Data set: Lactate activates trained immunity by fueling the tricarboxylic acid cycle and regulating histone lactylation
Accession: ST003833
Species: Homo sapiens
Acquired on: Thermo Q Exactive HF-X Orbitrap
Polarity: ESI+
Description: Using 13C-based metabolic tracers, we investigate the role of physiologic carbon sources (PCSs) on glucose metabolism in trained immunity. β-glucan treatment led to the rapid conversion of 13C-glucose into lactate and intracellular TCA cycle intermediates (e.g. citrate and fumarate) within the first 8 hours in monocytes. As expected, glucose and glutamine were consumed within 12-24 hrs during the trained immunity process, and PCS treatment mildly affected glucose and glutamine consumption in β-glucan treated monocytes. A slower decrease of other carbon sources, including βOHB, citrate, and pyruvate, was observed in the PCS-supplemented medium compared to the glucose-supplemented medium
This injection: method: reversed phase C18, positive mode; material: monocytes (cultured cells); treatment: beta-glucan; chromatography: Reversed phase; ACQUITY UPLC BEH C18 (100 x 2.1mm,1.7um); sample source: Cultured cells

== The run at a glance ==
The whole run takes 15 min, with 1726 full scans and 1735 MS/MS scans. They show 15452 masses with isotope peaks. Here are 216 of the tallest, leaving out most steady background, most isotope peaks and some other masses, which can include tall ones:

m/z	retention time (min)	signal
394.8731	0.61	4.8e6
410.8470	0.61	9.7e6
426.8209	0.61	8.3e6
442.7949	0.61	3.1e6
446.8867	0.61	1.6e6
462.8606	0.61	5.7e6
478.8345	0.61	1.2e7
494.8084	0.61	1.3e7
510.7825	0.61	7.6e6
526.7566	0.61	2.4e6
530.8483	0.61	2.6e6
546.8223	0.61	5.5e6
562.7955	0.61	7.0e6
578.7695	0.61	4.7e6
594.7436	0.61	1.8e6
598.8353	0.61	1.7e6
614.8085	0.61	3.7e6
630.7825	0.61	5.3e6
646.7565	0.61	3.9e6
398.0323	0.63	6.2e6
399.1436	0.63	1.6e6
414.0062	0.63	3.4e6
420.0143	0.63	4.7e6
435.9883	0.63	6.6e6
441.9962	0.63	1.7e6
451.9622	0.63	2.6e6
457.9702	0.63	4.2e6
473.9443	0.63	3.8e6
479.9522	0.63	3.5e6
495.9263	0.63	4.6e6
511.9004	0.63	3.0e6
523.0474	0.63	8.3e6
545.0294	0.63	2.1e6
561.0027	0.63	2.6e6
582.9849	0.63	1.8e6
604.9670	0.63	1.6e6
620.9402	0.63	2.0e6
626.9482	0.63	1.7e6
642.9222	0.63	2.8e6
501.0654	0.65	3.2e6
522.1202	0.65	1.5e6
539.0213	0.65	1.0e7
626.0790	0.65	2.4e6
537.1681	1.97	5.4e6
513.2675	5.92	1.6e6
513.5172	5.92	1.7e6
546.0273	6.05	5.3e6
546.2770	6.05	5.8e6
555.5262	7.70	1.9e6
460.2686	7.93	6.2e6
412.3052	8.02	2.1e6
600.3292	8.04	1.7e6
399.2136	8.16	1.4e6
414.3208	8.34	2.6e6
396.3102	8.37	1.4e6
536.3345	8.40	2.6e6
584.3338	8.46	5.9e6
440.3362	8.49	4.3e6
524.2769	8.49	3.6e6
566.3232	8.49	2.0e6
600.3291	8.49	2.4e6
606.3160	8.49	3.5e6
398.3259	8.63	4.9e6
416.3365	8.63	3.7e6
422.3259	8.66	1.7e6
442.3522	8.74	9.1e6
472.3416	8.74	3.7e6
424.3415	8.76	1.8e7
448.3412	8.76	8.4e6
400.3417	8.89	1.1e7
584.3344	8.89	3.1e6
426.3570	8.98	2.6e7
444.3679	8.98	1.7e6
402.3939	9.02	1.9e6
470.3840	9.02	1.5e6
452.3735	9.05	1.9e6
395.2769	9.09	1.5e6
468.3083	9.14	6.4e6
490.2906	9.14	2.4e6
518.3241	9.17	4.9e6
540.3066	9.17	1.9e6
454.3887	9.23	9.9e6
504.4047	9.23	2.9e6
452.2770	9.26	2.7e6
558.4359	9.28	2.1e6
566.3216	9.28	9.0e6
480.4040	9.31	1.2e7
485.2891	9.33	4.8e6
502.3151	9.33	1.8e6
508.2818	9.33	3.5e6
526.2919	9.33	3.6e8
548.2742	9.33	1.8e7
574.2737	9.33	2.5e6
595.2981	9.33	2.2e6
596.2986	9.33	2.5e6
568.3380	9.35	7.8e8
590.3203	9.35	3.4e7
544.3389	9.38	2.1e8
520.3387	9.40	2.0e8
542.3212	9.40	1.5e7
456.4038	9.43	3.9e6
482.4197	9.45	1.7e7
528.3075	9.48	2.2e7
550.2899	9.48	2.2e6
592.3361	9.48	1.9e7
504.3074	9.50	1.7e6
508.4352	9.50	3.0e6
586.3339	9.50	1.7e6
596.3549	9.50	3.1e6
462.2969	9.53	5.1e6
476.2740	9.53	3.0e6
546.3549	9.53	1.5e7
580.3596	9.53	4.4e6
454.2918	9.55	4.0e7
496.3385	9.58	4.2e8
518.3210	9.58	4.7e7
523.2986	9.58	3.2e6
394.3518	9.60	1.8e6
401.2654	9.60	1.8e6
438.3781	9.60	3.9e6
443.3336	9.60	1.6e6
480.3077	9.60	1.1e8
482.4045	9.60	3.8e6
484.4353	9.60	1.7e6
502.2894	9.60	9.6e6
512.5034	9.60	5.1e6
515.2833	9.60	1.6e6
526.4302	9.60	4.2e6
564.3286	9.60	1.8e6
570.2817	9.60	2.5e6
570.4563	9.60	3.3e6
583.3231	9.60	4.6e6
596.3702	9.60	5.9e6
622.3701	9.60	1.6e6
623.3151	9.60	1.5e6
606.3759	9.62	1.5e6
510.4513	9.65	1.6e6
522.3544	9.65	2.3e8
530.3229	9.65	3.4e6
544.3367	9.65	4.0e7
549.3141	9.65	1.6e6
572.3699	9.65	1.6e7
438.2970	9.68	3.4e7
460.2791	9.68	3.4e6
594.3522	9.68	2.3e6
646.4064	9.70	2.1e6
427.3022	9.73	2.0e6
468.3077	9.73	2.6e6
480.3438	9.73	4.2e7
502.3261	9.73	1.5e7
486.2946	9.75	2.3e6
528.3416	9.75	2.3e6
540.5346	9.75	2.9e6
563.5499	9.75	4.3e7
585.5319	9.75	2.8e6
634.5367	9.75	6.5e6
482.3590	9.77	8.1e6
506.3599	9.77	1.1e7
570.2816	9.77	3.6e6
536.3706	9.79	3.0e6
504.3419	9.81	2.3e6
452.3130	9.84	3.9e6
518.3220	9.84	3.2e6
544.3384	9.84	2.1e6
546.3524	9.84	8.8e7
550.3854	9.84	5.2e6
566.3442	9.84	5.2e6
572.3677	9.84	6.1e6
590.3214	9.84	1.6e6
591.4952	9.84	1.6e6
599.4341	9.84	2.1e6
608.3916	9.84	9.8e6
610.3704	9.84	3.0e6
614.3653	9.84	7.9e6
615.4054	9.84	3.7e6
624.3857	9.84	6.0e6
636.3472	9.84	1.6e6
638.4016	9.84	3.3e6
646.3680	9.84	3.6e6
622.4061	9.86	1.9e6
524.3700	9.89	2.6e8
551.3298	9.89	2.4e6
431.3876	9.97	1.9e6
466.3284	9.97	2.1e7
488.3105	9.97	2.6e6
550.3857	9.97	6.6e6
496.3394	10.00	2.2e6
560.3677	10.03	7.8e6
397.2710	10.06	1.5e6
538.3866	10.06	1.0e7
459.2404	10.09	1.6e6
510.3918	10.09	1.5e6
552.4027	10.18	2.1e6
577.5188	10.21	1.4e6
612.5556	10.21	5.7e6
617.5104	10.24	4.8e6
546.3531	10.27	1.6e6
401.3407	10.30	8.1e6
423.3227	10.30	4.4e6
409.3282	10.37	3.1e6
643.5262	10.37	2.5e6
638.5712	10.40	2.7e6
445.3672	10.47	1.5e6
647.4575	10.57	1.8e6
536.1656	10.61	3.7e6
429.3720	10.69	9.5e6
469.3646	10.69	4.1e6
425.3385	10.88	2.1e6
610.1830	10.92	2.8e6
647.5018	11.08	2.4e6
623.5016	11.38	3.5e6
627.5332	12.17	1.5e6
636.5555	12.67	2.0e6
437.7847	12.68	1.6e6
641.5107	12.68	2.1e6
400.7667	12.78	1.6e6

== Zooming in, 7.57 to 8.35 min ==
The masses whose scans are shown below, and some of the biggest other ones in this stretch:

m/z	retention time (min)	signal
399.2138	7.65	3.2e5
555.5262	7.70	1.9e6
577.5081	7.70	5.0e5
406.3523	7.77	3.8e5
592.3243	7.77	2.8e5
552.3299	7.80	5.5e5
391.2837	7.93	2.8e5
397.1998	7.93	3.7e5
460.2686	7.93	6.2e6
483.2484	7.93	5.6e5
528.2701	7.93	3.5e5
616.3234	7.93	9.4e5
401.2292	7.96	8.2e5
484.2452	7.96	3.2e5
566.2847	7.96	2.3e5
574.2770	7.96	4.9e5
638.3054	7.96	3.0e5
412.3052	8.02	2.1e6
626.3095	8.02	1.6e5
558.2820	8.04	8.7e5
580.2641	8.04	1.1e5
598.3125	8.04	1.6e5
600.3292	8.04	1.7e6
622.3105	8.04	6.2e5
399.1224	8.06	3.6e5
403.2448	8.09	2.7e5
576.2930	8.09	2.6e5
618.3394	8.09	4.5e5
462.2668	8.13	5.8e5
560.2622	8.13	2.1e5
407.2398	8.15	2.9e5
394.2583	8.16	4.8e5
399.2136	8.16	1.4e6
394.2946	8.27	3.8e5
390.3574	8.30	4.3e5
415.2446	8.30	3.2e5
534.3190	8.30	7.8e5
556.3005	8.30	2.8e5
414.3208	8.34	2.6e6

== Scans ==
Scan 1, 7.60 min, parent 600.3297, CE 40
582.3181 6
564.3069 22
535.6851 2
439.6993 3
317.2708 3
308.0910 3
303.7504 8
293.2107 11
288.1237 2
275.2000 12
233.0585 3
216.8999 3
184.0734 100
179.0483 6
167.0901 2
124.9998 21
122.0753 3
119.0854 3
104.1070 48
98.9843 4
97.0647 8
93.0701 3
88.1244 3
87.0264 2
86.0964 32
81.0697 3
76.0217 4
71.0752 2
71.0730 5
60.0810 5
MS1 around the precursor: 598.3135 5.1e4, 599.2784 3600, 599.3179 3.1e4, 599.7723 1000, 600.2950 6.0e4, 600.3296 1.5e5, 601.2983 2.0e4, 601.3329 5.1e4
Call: C30H51NO9P+; most likely C30H50NO9P as [M+H]+. No structure assigned. (p = 0.70). Likely class: Glycerophospholipids.
Peaks:
  m/z 60.0810 C3H10N+
  m/z 86.0964 C5H12N+
  m/z 97.0647 C6H9O+
  m/z 104.1070 C5H14NO+
  m/z 124.9998 C2H6O4P+
  m/z 179.0483 C13H7O+
  m/z 275.2000 C18H27O2+
  m/z 293.2107 C18H29O3+
  m/z 564.3069 C30H47NO7P+ (loss of 2 H2O)
  m/z 582.3181 C30H49NO8P+ (loss of H2O)

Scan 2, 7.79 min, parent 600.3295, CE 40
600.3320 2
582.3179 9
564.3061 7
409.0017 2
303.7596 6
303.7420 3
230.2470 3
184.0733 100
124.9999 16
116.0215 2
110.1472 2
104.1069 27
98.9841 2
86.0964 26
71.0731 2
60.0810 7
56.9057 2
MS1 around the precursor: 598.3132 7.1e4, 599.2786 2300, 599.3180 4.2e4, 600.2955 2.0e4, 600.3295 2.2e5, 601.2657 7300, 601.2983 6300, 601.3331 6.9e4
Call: C30H51NO9P+; most likely C30H50NO9P as [M+H]+. No structure assigned. (p = 0.72). Likely class: Glycerophospholipids.
Peaks:
  m/z 60.0810 C3H10N+
  m/z 86.0964 C5H12N+
  m/z 104.1069 C5H14NO+
  m/z 124.9999 C2H6O4P+
  m/z 564.3061 C30H47NO7P+ (loss of 2 H2O)
  m/z 582.3179 C30H49NO8P+ (loss of H2O)
  m/z 600.3320 C30H51NO9P+ (precursor)

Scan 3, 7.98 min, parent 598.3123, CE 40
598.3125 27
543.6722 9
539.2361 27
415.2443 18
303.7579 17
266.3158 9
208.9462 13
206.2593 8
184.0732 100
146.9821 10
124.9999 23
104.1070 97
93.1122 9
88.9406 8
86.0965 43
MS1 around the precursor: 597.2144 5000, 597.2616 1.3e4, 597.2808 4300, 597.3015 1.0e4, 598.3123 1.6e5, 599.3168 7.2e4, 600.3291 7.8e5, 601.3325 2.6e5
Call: The ion is C28H50NNaO9P+. (p = 0.93). Likely class: Glycerophospholipids. This ion alone may not settle the call.
Peaks:
  m/z 86.0965 C5H12N+
  m/z 104.1070 C5H14NO+
  m/z 146.9821 C2H5NaO4P+
  m/z 208.9462 C2H3NaO8P+
  m/z 539.2361 C25H41NaO9P+ (loss of C3H9N)
  m/z 598.3125 C28H50NNaO9P+ (precursor)

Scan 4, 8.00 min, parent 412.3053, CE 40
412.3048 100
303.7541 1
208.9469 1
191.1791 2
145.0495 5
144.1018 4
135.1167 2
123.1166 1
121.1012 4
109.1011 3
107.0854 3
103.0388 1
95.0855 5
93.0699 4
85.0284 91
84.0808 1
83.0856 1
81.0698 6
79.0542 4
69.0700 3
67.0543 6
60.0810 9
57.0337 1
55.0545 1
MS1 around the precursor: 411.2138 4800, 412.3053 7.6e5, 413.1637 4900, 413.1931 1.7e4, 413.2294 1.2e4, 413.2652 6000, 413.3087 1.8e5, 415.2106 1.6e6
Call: Level 3: CAR 16:2;O | C23H41NO5 | [M+H]+.
Peaks:
  m/z 60.0810 C3H10N+
  m/z 67.0543 C5H7+
  m/z 79.0542 C6H7+
  m/z 81.0698 C6H9+
  m/z 85.0284 C4H5O2+
  m/z 93.0699 C7H9+
  m/z 95.0855 C7H11+
  m/z 121.1012 C9H13+
  m/z 144.1018 C7H14NO2+
  m/z 145.0495 C6H9O4+
  m/z 412.3048 C23H42NO5+ (precursor)

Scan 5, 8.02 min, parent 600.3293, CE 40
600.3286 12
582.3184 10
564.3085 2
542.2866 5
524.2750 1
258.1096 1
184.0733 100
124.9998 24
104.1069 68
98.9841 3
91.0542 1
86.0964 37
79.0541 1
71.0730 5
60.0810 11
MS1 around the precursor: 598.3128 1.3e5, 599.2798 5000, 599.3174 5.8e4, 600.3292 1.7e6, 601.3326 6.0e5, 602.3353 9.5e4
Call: C30H51NO9P+; most likely C30H50NO9P as [M+H]+. No structure assigned. (p = 0.74). Likely class: Glycerophospholipids.
Peaks:
  m/z 60.0810 C3H10N+
  m/z 86.0964 C5H12N+
  m/z 104.1069 C5H14NO+
  m/z 124.9998 C2H6O4P+
  m/z 542.2866 C27H45NO8P+ (loss of C3H6O)
  m/z 582.3184 C30H49NO8P+ (loss of H2O)
  m/z 600.3286 C30H51NO9P+ (precursor)

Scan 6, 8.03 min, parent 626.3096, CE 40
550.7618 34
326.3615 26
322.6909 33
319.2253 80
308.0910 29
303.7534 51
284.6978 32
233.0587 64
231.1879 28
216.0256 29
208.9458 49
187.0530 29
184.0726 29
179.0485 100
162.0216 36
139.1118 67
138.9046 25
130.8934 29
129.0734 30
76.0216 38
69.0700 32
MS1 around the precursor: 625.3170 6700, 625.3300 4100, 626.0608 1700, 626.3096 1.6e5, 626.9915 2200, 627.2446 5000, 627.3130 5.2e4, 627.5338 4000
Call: The ion is C30H48N3O9S+. (p = 0.91). Likely class: Carboxylic acids and derivatives.
Peaks:
  m/z 69.0700 C5H9+
  m/z 76.0216 C2H6NS+
  m/z 129.0734 C7H13S+
  m/z 139.1118 C9H15O+
  m/z 162.0216 C5H8NO3S+
  m/z 187.0530 C7H11N2O2S+
  m/z 216.0256 C6H6N3O6+
  m/z 231.1879 C12H27N2S+

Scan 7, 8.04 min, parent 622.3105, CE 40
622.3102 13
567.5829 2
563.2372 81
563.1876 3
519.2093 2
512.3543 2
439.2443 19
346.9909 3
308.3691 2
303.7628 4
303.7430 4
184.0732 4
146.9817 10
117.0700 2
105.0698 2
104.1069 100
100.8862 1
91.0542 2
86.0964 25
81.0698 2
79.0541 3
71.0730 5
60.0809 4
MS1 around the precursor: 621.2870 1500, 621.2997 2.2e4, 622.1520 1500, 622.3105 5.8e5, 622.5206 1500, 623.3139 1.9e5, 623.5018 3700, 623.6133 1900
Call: This mass peaks at the same time as that of scan 1, and the two masses fit one molecule, C30H50NO9P, as [M+H]+ there and [M+Na]+ here. Tentatively the lipid PC 22:5;O (C30H50NO9P, [M+Na]+). (p = 0.61).
Peaks:
  m/z 86.0964 C5H12N+
  m/z 104.1069 C5H14NO+
  m/z 146.9817 C2H5NaO4P+
  m/z 563.2372 C27H41NaO9P+ (loss of C3H9N)
  m/z 622.3102 C30H50NNaO9P+ (precursor)

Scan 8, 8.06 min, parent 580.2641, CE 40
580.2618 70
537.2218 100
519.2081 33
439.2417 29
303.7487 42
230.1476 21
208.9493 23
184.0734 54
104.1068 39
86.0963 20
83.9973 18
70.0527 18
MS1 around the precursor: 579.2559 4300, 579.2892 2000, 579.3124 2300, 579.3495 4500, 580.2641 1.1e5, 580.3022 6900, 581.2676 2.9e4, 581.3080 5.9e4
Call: Low-mass fragments fit 104.1068 C5H14NO+, 86.0963 C5H12N+. Commonly read as 104.1068 (choline), though other structures fit.

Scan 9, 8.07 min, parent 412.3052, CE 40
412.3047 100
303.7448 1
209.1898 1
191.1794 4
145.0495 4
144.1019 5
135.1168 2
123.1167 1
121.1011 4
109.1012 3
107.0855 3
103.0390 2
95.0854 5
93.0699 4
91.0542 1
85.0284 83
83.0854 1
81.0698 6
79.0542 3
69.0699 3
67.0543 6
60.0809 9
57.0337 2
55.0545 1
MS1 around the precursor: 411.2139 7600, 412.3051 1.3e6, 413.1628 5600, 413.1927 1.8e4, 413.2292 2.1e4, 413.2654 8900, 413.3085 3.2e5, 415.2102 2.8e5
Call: CAR 16:2;O, C23H41NO5, [M+H]+; acylcarnitine by its class-specific fragments. Only the carbons, unsaturation and extra oxygens of the chain are known.
Peaks:
  m/z 60.0809 C3H10N+
  m/z 67.0543 C5H7+
  m/z 79.0542 C6H7+
  m/z 81.0698 C6H9+
  m/z 85.0284 C4H5O2+
  m/z 93.0699 C7H9+
  m/z 95.0854 C7H11+
  m/z 121.1011 C9H13+
  m/z 144.1019 C7H14NO2+
  m/z 145.0495 C6H9O4+
  m/z 191.1794 C14H23+
  m/z 412.3047 C23H42NO5+ (precursor)

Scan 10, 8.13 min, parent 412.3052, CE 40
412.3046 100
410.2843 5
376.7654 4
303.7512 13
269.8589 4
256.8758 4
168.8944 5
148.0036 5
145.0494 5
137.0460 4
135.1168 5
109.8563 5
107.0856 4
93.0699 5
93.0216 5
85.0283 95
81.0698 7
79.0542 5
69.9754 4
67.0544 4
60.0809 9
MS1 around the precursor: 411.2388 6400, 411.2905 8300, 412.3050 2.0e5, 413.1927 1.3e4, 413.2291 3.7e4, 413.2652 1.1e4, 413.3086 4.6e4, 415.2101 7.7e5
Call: acylcarnitine; CAR 16:2;O; C23H41NO5; [M+H]+. Only the carbons, unsaturation and extra oxygens of the chain are known.
Peaks:
  m/z 60.0809 C3H10N+
  m/z 79.0542 C6H7+
  m/z 81.0698 C6H9+
  m/z 85.0283 C4H5O2+
  m/z 93.0699 C7H9+
  m/z 107.0856 C8H11+
  m/z 135.1168 C10H15+
  m/z 145.0494 C6H9O4+
  m/z 412.3046 C23H42NO5+ (precursor)

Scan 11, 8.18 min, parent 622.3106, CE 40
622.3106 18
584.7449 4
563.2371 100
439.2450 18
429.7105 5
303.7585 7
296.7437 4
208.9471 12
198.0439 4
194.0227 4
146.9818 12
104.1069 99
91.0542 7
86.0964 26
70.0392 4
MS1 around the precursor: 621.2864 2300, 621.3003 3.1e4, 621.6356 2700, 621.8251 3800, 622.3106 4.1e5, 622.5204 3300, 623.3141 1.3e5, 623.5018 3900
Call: This mass peaks at the same time as that of scan 1, and the two masses fit one molecule, C30H50NO9P, as [M+H]+ there and [M+Na]+ here. Tentatively the lipid PC 22:5;O (C30H50NO9P, [M+Na]+). (p = 0.60).
Peaks:
  m/z 86.0964 C5H12N+
  m/z 91.0542 C7H7+
  m/z 104.1069 C5H14NO+
  m/z 146.9818 C2H5NaO4P+
  m/z 563.2371 C27H41NaO9P+ (loss of C3H9N)
  m/z 622.3106 C30H50NNaO9P+ (precursor)

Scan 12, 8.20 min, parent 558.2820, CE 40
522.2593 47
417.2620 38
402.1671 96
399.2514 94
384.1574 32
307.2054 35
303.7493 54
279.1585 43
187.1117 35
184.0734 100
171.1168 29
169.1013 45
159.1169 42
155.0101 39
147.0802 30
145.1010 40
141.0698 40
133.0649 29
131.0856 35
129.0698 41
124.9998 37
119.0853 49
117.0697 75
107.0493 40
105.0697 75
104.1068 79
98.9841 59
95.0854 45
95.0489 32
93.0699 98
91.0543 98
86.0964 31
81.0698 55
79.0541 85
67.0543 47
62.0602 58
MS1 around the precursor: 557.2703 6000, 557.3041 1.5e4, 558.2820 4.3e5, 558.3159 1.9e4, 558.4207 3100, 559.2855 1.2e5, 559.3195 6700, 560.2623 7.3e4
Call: Losses from the precursor: C2H8NO4P to 417.2620. Candidate ion formulas, none certain: C27H45NO9P+ 0.78. The first would be C27H44NO9P as [M+H]+. Assuming C27H45NO9P+: assigned ions: 522.2593 C27H41NO7P+, 402.1671 C18H29NO7P+, 384.1574 C18H27NO6P+, 279.1585 C16H23O4+, 187.1117 C13H15O+, 171.1168 C13H15+, 169.1013 C13H13+, 159.1169 C12H15+, 155.0101 C3H8O5P+, 147.0802 C10H11O+, 145.1010 C11H13+, 141.0698 C11H9+, 133.0649 C9H9O+, 131.0856 C10H11+, 129.0698 C10H9+, 124.9998 C2H6O4P+, 119.0853 C9H11+, 117.0697 C9H9+, 107.0493 C7H7O+, 105.0697 C8H9+, 104.1068 C5H14NO+, 98.9841 H4O4P+, 95.0854 C7H11+, 95.0489 C6H7O+, 93.0699 C7H9+, 91.0543 C7H7+, 86.0964 C5H12N+, 81.0698 C6H9+, 79.0541 C6H7+, 67.0543 C5H7+, 62.0602 C2H8NO+.

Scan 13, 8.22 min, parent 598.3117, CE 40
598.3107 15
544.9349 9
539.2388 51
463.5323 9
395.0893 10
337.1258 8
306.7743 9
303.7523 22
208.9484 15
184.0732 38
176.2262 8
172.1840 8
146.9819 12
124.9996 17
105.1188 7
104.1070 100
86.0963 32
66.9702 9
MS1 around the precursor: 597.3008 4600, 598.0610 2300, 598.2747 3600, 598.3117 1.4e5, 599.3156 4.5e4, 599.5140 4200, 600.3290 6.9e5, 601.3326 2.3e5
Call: Best ion formula, uncertain: C28H50NNaO9P+. (p = 0.59).
Peaks:
  m/z 86.0963 C5H12N+
  m/z 104.1070 C5H14NO+
  m/z 146.9819 C2H5NaO4P+
  m/z 208.9484 C4H2O8P+
  m/z 539.2388 C25H41NaO9P+ (loss of C3H9N)
  m/z 598.3107 C28H50NNaO9P+ (precursor)

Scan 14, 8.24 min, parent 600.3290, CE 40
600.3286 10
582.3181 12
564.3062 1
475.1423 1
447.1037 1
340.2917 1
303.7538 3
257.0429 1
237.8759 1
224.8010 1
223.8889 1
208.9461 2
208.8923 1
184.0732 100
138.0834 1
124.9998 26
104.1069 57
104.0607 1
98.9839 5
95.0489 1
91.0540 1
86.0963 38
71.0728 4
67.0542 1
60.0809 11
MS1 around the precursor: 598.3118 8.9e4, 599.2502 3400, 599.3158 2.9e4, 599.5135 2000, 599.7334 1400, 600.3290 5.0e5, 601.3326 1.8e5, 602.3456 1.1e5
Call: Appears at about the same time as scan 7, and the two masses fit one molecule, C30H50NO9P, as [M+Na]+ there and [M+H]+ here. So this ion is probably C30H51NO9P+.
Peaks:
  m/z 60.0809 C3H10N+
  m/z 86.0963 C5H12N+
  m/z 98.9839 H4O4P+
  m/z 104.1069 C5H14NO+
  m/z 124.9998 C2H6O4P+
  m/z 582.3181 C30H49NO8P+ (loss of H2O)
  m/z 600.3286 C30H51NO9P+ (precursor)

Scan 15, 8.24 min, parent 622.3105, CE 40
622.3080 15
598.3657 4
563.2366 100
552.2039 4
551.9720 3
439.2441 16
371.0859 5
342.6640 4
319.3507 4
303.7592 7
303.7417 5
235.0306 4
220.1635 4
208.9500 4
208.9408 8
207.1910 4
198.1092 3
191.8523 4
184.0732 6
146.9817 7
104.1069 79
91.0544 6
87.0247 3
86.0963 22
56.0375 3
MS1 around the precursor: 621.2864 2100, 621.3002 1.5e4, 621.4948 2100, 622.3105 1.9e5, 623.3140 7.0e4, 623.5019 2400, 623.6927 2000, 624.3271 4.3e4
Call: This mass peaks at the same time as that of scan 1, and the two masses fit one molecule, C30H50NO9P, as [M+H]+ there and [M+Na]+ here. Tentatively the lipid PC 22:5;O (C30H50NO9P, [M+Na]+). (p = 0.60).
Peaks:
  m/z 86.0963 C5H12N+
  m/z 91.0544 C7H7+
  m/z 104.1069 C5H14NO+
  m/z 146.9817 C2H5NaO4P+
  m/z 371.0859 C14H21NaO8P+
  m/z 563.2366 C27H41NaO9P+ (loss of C3H9N)
  m/z 622.3080 C30H50NNaO9P+ (precursor)

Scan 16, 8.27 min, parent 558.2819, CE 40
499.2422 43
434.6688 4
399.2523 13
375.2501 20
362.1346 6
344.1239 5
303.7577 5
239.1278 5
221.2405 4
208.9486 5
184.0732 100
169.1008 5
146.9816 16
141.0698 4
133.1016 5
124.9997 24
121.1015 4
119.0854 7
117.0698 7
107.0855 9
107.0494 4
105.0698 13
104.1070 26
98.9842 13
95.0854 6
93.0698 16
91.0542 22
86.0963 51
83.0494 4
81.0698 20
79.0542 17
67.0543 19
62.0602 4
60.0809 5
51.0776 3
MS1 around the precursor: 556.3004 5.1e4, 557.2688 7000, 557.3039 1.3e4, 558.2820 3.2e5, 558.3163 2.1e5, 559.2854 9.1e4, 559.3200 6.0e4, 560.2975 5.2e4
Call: Low-mass fragments fit 169.1008 C13H13+, 119.0854 C9H11+, 117.0698 C9H9+, 107.0855 C8H11+, 105.0698 C8H9+, 104.1070 C5H14NO+, 95.0854 C7H11+, 93.0698 C7H9+, 91.0542 C7H7+, 86.0963 C5H12N+, 81.0698 C6H9+, 79.0542 C6H7+, 67.0543 C5H7+, 60.0809 C3H10N+. Commonly read as 104.1070 (choline), 91.0542 (benzyl or tropylium), though other structures fit.

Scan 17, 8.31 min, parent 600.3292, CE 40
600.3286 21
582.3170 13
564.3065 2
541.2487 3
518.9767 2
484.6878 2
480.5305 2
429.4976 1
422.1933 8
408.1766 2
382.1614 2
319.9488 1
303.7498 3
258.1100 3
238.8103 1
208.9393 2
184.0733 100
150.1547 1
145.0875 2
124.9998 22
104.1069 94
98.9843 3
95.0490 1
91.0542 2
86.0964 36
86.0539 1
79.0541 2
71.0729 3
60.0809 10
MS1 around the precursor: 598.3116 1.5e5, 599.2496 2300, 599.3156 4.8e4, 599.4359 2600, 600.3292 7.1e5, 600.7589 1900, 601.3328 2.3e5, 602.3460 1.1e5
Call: This mass peaks at the same time as that of scan 7, and the two masses fit one molecule, C30H50NO9P, as [M+Na]+ there and [M+H]+ here. The ion is then C30H51NO9P+.
Peaks:
  m/z 60.0809 C3H10N+
  m/z 86.0964 C5H12N+
  m/z 104.1069 C5H14NO+
  m/z 124.9998 C2H6O4P+
  m/z 422.1933 C18H33NO8P+ (loss of C12H18O)
  m/z 582.3170 C30H49NO8P+ (loss of H2O)
  m/z 600.3286 C30H51NO9P+ (precursor)

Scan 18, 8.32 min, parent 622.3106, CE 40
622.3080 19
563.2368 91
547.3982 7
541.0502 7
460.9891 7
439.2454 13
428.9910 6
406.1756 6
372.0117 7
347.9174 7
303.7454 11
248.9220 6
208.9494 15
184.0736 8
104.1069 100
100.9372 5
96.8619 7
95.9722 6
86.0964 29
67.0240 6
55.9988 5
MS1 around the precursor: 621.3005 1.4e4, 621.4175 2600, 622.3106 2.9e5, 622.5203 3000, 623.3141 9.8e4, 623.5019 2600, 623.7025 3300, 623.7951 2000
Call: This mass peaks at the same time as that of scan 1, and the two masses fit one molecule, C30H50NO9P, as [M+H]+ there and [M+Na]+ here. Tentatively the lipid PC 22:5;O (C30H50NO9P, [M+Na]+). (p = 0.59).
Peaks:
  m/z 86.0964 C5H12N+
  m/z 104.1069 C5H14NO+
  m/z 406.1756 C19H30NNaO5P+
  m/z 563.2368 C27H41NaO9P+ (loss of C3H9N)
  m/z 622.3080 C30H50NNaO9P+ (precursor)

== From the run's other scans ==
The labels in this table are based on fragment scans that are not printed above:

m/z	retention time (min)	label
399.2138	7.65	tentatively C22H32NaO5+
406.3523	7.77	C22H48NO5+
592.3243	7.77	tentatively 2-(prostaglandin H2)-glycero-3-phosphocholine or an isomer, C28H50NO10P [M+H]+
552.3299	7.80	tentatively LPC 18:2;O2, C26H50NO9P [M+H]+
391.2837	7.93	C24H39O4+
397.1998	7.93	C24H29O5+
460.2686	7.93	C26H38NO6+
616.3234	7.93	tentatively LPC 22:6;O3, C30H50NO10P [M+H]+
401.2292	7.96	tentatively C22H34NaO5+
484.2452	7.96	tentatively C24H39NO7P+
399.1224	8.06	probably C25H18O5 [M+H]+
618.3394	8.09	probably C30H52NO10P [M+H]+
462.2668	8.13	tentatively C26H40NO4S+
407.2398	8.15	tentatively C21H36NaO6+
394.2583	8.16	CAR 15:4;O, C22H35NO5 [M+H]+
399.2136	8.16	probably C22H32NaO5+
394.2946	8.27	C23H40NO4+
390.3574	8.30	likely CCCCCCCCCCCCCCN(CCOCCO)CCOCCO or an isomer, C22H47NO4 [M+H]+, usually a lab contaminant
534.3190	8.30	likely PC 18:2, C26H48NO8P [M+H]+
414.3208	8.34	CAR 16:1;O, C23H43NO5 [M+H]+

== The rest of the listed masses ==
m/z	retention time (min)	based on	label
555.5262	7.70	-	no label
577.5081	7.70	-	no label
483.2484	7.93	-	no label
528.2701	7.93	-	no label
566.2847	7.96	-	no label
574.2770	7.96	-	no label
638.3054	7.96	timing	probably [M+Na]+ of the molecule that gives 616.3234 (tentatively LPC 22:6;O3)
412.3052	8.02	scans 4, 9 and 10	CAR 16:2;O, C23H41NO5 [M+H]+
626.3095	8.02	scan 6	C30H48N3O9S+
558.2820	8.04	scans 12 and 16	no label
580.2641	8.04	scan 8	no label
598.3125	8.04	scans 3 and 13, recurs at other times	probably C28H50NNaO9P+ (perhaps background, or a peak's tail)
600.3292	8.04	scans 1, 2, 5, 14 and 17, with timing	probably [M+H]+ of the molecule that gives 622.3105 (tentatively PC 22:5;O)
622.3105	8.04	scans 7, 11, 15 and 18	tentatively PC 22:5;O, C30H50NO9P [M+Na]+
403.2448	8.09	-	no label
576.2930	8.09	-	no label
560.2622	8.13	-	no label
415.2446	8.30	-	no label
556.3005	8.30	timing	probably [M+Na]+ of the molecule that gives 534.3190 (likely PC 18:2)

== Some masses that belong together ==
- At 7.93 min, 2 masses probably come from one molecule, tentatively LPC 22:6;O3 (C30H50NO10P): 616.3234 [M+H]+ and 638.3054 [M+Na]+.
- At 8.04 min, 2 masses probably come from one molecule, tentatively PC 22:5;O (C30H50NO9P): 622.3105 [M+Na]+ and 600.3292 [M+H]+.
- At 8.30 min, 2 masses probably come from one molecule, likely PC 18:2 (C26H48NO8P): 534.3190 [M+H]+ and 556.3005 [M+Na]+.